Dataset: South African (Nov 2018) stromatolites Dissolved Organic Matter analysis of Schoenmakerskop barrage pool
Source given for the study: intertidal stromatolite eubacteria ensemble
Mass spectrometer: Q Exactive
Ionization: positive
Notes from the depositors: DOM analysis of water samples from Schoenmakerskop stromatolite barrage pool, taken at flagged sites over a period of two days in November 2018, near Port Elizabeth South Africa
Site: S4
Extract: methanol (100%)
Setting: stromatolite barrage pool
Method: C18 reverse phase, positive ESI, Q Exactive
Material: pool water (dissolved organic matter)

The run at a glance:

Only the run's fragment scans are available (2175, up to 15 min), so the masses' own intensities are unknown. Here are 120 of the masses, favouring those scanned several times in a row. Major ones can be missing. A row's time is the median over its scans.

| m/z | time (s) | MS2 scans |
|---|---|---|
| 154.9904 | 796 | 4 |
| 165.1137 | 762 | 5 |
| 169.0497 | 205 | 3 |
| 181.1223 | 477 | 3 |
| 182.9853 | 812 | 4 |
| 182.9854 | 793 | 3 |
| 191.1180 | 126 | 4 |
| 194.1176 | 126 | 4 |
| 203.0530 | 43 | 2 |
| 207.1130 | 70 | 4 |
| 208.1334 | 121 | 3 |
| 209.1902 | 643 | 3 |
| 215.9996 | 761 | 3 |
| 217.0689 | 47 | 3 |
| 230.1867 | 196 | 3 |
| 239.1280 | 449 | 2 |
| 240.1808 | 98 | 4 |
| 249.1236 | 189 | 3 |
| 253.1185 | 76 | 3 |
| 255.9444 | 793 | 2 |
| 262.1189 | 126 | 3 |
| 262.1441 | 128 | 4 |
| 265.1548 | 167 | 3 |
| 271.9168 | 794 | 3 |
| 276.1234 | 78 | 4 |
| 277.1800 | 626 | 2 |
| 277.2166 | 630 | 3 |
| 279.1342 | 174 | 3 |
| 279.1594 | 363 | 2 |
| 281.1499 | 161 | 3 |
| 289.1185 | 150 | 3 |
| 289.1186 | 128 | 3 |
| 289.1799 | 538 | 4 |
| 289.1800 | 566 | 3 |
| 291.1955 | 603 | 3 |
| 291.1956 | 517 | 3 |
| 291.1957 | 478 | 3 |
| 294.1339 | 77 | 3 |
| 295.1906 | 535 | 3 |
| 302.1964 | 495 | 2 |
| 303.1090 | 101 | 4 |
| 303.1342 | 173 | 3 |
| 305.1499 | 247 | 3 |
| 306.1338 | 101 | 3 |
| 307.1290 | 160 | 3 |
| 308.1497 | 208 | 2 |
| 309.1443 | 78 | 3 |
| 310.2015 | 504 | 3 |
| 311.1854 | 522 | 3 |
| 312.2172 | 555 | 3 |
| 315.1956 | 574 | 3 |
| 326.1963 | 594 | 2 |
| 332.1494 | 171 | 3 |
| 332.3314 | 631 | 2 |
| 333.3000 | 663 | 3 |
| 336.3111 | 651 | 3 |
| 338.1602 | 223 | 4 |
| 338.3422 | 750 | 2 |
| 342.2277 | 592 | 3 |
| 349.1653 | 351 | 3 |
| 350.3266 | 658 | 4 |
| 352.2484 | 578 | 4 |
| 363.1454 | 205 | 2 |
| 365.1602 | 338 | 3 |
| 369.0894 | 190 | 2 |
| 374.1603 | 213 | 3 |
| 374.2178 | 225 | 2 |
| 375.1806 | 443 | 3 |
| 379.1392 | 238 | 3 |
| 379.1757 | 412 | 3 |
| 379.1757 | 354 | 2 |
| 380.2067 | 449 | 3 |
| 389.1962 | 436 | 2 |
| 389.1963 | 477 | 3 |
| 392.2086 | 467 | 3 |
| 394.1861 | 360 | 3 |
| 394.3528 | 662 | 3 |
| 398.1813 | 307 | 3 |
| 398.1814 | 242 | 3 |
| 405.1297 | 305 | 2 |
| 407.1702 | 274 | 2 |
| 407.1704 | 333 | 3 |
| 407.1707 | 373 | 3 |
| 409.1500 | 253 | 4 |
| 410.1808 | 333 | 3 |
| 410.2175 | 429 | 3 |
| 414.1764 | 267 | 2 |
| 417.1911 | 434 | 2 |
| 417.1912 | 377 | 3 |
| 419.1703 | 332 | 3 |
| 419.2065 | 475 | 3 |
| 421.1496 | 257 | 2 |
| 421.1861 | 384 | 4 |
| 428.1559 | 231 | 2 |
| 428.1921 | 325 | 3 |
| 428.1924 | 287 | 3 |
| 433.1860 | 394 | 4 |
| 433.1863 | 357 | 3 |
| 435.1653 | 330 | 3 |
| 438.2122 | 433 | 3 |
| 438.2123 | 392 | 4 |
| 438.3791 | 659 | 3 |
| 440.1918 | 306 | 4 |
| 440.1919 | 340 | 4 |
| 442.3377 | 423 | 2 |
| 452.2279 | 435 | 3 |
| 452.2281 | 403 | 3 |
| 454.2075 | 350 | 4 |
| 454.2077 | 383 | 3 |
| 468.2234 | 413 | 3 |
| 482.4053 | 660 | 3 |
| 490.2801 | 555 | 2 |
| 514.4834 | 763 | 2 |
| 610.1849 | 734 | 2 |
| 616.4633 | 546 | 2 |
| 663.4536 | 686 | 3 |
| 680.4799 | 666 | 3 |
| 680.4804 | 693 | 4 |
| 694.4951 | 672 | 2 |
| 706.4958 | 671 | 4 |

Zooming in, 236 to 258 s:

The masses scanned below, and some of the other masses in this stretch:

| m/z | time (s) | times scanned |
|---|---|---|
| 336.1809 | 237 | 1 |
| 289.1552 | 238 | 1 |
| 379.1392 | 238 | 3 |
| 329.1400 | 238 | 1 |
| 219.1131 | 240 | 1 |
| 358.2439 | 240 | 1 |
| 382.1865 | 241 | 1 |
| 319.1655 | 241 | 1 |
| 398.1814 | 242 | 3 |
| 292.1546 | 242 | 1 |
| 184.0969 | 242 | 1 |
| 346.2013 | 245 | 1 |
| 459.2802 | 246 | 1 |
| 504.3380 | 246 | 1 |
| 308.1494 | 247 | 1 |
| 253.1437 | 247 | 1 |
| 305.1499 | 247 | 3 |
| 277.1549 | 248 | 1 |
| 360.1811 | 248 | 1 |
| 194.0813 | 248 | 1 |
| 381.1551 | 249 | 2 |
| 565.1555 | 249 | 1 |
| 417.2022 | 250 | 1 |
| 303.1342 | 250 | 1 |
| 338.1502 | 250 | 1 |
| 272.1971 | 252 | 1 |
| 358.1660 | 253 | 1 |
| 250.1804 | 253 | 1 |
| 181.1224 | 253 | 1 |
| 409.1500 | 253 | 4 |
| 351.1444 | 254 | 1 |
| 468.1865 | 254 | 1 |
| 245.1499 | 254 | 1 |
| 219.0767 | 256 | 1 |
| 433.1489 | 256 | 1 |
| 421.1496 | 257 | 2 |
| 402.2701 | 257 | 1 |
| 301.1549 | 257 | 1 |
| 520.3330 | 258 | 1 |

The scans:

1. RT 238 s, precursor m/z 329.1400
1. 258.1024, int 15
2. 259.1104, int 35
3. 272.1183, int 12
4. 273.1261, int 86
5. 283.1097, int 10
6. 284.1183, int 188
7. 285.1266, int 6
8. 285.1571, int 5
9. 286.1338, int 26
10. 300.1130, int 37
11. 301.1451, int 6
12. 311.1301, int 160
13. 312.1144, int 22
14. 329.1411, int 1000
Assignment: The ion is C20H17N4O+.

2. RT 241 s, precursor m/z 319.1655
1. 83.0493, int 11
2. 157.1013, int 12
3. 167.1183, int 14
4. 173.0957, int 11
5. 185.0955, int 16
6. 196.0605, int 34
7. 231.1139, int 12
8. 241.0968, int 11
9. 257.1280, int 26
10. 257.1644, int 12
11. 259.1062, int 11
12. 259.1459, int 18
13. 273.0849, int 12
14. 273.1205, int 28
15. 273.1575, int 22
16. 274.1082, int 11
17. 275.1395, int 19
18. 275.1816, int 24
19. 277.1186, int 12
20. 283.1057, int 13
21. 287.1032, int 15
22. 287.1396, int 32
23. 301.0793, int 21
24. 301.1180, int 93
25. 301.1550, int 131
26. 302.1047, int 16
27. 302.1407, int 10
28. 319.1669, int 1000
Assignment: Neutral losses: H2O to 301.1550, CH4O to 287.1396. Likely formula C17H22N2O4 ([M+H]+, ion C17H23N2O4+).
Possible structures for C17H22N2O4 [M+H]+ (probability):
CCc1c(Cc2[nH]c(C(=O)O)c(C)c2CC)[nH]c(C(=O)O)c1C (0.04)
CCCN(C)C(=O)c1onc(-c2ccc(OC)cc2)c1C(C)O (0.04)
CCN(CC)C(=O)c1onc(-c2ccc(OC)cc2)c1C(C)O (0.04)
something else (0.88)

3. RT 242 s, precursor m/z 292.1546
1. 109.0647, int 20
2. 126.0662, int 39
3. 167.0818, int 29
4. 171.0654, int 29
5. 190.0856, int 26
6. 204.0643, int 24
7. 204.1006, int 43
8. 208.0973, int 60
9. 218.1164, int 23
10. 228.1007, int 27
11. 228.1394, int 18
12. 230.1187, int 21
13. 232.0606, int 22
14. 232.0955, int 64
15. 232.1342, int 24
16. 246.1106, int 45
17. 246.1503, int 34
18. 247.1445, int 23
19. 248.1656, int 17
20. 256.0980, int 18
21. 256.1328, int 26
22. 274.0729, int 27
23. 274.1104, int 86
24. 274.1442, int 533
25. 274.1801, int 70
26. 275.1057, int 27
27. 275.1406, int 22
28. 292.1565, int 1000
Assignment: Neutral losses: H2O to 274.1442. Fragments with one fitting formula: 171.0654 C8H11O4+. Candidate ion formulas, none certain: C16H22NO4+ 0.90. The first would be C16H21NO4 as [M+H]+.

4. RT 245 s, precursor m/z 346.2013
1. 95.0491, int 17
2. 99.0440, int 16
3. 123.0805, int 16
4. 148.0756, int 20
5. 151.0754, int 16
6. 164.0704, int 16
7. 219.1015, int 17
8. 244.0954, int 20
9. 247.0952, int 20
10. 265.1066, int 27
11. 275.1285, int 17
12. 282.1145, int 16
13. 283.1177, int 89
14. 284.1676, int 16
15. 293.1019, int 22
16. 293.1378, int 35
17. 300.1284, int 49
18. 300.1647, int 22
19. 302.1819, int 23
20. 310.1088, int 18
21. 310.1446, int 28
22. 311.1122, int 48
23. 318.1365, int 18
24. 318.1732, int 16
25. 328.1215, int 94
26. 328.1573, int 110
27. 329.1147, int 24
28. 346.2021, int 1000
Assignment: Fragments with one fitting formula: 151.0754 C9H11O2+, 99.0440 C5H7O2+, 95.0491 C6H7O+.

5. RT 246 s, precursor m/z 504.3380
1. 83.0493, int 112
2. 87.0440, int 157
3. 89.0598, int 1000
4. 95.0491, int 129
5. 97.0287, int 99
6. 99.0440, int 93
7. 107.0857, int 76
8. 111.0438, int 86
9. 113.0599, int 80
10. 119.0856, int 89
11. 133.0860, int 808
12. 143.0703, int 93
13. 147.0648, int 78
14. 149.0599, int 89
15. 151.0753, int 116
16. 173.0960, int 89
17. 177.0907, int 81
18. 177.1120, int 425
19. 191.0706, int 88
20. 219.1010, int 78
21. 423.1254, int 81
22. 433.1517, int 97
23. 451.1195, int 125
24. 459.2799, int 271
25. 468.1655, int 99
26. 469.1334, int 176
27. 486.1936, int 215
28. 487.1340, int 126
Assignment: Neutral losses: C2H7N to 459.2799. Ion formula probably C22H50NO11+.
Possible structures for C22H46O11 [M+NH4]+ (probability):
OCCOCCOCCOCCOCCCCOCCOCCOCCOCCOCCO (0.38)
something else (0.62)

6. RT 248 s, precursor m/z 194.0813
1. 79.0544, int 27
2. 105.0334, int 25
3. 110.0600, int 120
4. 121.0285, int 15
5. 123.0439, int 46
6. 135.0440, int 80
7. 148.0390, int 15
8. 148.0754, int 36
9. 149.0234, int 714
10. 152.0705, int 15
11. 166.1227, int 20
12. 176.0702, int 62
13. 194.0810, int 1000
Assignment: Likely formula C10H11NO3 ([M+H]+, ion C10H12NO3+). Likely class: Benzene and substituted derivatives.

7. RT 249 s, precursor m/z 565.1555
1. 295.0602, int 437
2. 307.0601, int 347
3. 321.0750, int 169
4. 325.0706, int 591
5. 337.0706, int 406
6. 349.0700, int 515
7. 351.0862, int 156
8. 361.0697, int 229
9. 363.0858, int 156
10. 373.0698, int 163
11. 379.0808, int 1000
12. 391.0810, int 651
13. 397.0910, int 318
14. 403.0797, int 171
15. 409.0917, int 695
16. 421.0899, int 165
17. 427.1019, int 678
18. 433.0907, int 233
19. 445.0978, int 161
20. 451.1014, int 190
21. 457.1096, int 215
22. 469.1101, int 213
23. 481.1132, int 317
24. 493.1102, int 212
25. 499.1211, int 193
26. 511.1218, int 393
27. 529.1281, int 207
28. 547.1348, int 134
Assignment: The ion is C26H29O14+.

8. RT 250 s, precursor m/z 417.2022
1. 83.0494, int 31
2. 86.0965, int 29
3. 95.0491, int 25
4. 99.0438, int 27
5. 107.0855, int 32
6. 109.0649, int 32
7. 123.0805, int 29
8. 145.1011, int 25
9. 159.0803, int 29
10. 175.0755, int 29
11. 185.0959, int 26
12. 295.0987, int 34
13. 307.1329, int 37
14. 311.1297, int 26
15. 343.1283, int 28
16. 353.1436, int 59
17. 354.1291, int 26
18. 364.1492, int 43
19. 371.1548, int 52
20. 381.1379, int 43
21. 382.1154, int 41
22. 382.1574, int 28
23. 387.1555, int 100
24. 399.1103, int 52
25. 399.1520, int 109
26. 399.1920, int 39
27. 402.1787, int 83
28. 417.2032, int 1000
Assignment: Neutral losses: H2O to 399.1920. Fragments with one fitting formula: 109.0649 C7H9O+, 107.0855 C8H11+, 99.0438 C5H7O2+, 86.0965 C5H12N+, 83.0494 C5H7O+. Often a marker: 86.0965 (leucine or isoleucine immonium); isomers are possible.

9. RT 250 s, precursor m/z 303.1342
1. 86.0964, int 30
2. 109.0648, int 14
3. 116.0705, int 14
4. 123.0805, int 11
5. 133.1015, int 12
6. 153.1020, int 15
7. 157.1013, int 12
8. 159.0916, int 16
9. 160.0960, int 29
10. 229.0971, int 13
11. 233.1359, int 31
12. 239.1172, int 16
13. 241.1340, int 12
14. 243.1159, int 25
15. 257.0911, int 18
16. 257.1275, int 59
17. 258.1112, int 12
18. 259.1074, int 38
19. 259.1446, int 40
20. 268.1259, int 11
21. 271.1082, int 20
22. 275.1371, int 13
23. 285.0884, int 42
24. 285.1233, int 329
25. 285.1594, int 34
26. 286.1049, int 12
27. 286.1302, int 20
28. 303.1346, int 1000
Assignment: The ion is C16H19N2O4+.

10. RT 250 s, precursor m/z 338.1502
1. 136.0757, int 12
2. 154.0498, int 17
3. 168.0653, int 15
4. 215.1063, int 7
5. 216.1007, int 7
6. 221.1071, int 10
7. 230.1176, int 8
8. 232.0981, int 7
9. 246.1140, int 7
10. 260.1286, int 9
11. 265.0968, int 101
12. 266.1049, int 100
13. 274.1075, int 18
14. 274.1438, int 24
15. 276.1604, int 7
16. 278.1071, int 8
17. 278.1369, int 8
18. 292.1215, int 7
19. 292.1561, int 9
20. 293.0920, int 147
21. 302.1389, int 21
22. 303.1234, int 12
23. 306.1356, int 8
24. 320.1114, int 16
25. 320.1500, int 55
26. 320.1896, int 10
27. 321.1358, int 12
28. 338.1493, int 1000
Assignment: Neutral losses: C2H7N to 293.0920. Likely Zolpidem carboxylic acid, Cc1ccc2nc(-c3ccc(C(=O)O)cc3)c(CC(=O)N(C)C)n2c1 or a close isomer (C19H19N3O3, [M+H]+). Likely class: Azoles.
Possible structures for C19H19N3O3 [M+H]+ (probability):
Zolpidem carboxylic acid, Cc1ccc2nc(-c3ccc(C(=O)O)cc3)c(CC(=O)N(C)C)n2c1 (0.18)
Cc1ccc(-c2nc3ccc(C(=O)O)cn3c2CC(=O)N(C)C)cc1 (0.15)
something else (0.67)

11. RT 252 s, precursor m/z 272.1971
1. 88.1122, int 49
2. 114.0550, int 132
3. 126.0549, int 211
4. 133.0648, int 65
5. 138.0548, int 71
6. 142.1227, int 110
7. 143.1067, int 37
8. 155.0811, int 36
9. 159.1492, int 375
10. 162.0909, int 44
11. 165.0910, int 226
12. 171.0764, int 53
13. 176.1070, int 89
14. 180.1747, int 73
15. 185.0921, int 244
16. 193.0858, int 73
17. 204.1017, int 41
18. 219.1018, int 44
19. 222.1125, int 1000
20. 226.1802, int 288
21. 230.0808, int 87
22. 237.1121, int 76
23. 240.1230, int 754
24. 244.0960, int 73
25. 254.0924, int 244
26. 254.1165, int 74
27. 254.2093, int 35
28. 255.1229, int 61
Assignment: Ion formula probably C13H26N3O3+. This scan alone may not settle the call.

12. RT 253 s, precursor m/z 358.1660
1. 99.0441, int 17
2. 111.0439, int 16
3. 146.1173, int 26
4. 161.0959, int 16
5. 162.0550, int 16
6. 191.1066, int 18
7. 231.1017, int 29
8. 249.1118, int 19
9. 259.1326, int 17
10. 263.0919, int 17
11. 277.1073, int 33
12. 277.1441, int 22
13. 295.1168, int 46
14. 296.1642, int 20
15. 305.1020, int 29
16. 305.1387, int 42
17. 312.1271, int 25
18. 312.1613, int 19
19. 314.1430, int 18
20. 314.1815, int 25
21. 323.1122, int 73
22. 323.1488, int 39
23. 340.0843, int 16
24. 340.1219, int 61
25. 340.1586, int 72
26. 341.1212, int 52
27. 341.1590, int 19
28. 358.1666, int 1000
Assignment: Reads as metal adduct ion.

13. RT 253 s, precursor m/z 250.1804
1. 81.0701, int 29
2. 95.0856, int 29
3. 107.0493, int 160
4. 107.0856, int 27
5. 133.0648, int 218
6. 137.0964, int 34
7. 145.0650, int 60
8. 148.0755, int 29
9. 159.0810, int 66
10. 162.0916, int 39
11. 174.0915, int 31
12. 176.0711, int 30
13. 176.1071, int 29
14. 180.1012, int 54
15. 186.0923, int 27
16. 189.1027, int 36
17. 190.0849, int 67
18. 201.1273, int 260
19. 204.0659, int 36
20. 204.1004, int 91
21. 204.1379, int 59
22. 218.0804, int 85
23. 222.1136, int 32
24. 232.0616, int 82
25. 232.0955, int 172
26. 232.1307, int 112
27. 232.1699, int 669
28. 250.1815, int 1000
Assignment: Neutral losses: H2O to 232.1699. Tentatively N,O-Didesvenlafaxine, CNCC(c1ccc(O)cc1)C1(O)CCCCC1 (C15H23NO2, [M+H]+).
Possible structures for C15H23NO2 [M+H]+ (probability):
N,O-Didesvenlafaxine, CNCC(c1ccc(O)cc1)C1(O)CCCCC1 (0.57)
something else (0.43)

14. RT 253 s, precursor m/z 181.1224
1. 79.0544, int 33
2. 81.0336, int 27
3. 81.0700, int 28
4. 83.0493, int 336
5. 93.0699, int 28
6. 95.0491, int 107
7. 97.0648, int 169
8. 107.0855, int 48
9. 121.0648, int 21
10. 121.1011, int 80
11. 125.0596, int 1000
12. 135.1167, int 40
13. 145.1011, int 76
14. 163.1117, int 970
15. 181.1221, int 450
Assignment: Likely formula C11H16O2 ([M+H]+, ion C11H17O2+).
Possible structures for C11H16O2 [M+H]+ (probability):
3-methyl-1-(7-oxabicyclo[2.2.1]heptan-2-yl)but-2-en-1-one, CC(C)=CC(=O)C1CC2CCC1O2 (0.10)
2,2-dimethyl-5,6,7,8-tetrahydro-3H-chromen-4-one, CC1(C)CC(=O)C2=C(CCCC2)O1 (0.06)
CC(C)=CC(=O)CC1CCCC1=O (in silico) (0.03)
something else (0.81)

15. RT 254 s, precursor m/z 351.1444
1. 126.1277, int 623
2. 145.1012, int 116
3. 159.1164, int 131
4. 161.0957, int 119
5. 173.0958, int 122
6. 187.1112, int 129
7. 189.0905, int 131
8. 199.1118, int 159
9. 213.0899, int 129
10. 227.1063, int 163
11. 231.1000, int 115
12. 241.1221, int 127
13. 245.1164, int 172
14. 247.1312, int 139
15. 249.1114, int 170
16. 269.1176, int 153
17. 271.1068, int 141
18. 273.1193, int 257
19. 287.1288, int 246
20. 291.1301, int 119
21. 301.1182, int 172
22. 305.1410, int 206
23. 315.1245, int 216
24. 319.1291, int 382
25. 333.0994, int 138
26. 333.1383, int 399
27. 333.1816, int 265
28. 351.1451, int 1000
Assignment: Neutral losses: CH2O2 + H2O to 287.1288, C6H10O5 to 189.0905. Likely formula C18H22O7 ([M+H]+, ion C18H23O7+).

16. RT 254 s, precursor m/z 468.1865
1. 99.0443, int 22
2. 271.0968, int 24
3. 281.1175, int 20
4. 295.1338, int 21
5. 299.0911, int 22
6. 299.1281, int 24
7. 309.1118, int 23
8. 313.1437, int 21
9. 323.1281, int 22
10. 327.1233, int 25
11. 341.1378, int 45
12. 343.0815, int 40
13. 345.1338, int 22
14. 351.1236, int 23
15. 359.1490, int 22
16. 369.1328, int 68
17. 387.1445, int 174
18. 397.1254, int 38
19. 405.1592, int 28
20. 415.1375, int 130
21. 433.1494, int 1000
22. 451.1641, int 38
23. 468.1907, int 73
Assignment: Likely formula C22H26O10 ([M+NH4]+, ion C22H30NO10+).

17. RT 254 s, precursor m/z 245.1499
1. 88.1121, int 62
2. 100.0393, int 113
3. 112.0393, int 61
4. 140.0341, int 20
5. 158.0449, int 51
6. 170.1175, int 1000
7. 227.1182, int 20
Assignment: Likely formula C11H20N2O4 ([M+H]+, ion C11H21N2O4+). Likely class: Carboxylic acids and derivatives.
Possible structures for C11H20N2O4 [M+H]+ (probability):
2-[[4-(3-methylbutylamino)-4-oxobutanoyl]amino]acetic acid, CC(C)CCNC(=O)CCC(=O)NCC(=O)O (0.43)
2-[[4-oxo-4-(pentylamino)butanoyl]amino]acetic acid, CCCCCNC(=O)CCC(=O)NCC(=O)O (0.32)
something else (0.25)

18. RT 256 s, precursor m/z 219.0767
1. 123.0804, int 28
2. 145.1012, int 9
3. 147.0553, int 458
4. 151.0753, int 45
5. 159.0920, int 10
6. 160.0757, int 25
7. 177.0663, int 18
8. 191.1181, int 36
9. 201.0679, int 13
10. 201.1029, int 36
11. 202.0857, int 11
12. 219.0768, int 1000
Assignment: Tentatively O=C(O)CCn1cnc2ccccc2c1=O or a related isomer (C11H10N2O3, [M+H]+). Likely class: Diazanaphthalenes.
Possible structures for C11H10N2O3 [M+H]+ (probability):
O=C(O)CCn1cnc2ccccc2c1=O (0.13)
something else (0.87)

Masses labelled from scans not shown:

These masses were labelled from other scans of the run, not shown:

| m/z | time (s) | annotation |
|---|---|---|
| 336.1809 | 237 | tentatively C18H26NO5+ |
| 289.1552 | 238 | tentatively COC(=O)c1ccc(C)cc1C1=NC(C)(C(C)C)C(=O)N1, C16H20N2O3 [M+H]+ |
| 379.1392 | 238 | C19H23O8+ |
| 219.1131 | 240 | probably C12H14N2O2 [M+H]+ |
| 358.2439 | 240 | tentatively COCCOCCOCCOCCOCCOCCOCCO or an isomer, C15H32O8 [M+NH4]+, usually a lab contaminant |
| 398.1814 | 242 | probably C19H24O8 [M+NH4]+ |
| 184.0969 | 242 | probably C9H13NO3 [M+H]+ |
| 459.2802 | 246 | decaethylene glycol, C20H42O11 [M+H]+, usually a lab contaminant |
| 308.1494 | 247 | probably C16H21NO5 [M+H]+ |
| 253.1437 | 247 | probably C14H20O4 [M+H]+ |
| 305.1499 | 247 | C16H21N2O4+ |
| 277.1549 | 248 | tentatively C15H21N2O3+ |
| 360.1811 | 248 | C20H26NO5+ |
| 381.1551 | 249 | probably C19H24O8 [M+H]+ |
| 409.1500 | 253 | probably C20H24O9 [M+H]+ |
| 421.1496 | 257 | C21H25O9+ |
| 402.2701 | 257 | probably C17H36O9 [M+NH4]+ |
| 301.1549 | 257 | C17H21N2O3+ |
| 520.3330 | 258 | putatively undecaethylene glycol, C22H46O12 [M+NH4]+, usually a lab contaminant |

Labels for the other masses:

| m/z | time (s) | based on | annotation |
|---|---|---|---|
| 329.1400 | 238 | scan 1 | C20H17N4O+ |
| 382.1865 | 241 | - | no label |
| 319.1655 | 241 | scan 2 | probably C17H22N2O4 [M+H]+ |
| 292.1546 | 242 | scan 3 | no label |
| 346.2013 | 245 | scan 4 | no label |
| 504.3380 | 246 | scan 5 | tentatively C22H50NO11+, in a PEG-type series, so probably a contaminant |
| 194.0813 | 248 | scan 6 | probably C10H11NO3 [M+H]+ |
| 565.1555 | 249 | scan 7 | probably C26H29O14+ |
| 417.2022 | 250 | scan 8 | no label |
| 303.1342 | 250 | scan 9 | C16H19N2O4+ |
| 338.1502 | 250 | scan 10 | likely Zolpidem carboxylic acid or an isomer, C19H19N3O3 [M+H]+ |
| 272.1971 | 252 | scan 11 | tentatively C13H26N3O3+ |
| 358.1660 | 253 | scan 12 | probably a metal adduct ion |
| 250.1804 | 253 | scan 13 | tentatively N,O-Didesvenlafaxine, C15H23NO2 [M+H]+ |
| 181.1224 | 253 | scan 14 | probably C11H16O2 [M+H]+ |
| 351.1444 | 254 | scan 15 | probably C18H22O7 [M+H]+ |
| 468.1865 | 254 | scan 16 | probably C22H26O10 [M+NH4]+ |
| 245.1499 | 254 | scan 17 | probably C11H20N2O4 [M+H]+ |
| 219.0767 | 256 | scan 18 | tentatively O=C(O)CCn1cnc2ccccc2c1=O or an isomer, C11H10N2O3 [M+H]+ |
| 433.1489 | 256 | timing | probably [M+H-H2O]+ of the molecule that gives 468.1865 (C22H26O10) |

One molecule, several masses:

- At 254 s, 2 masses probably come from one molecule, C22H26O10: 468.1865 [M+NH4]+ and 433.1489 [M+H-H2O]+.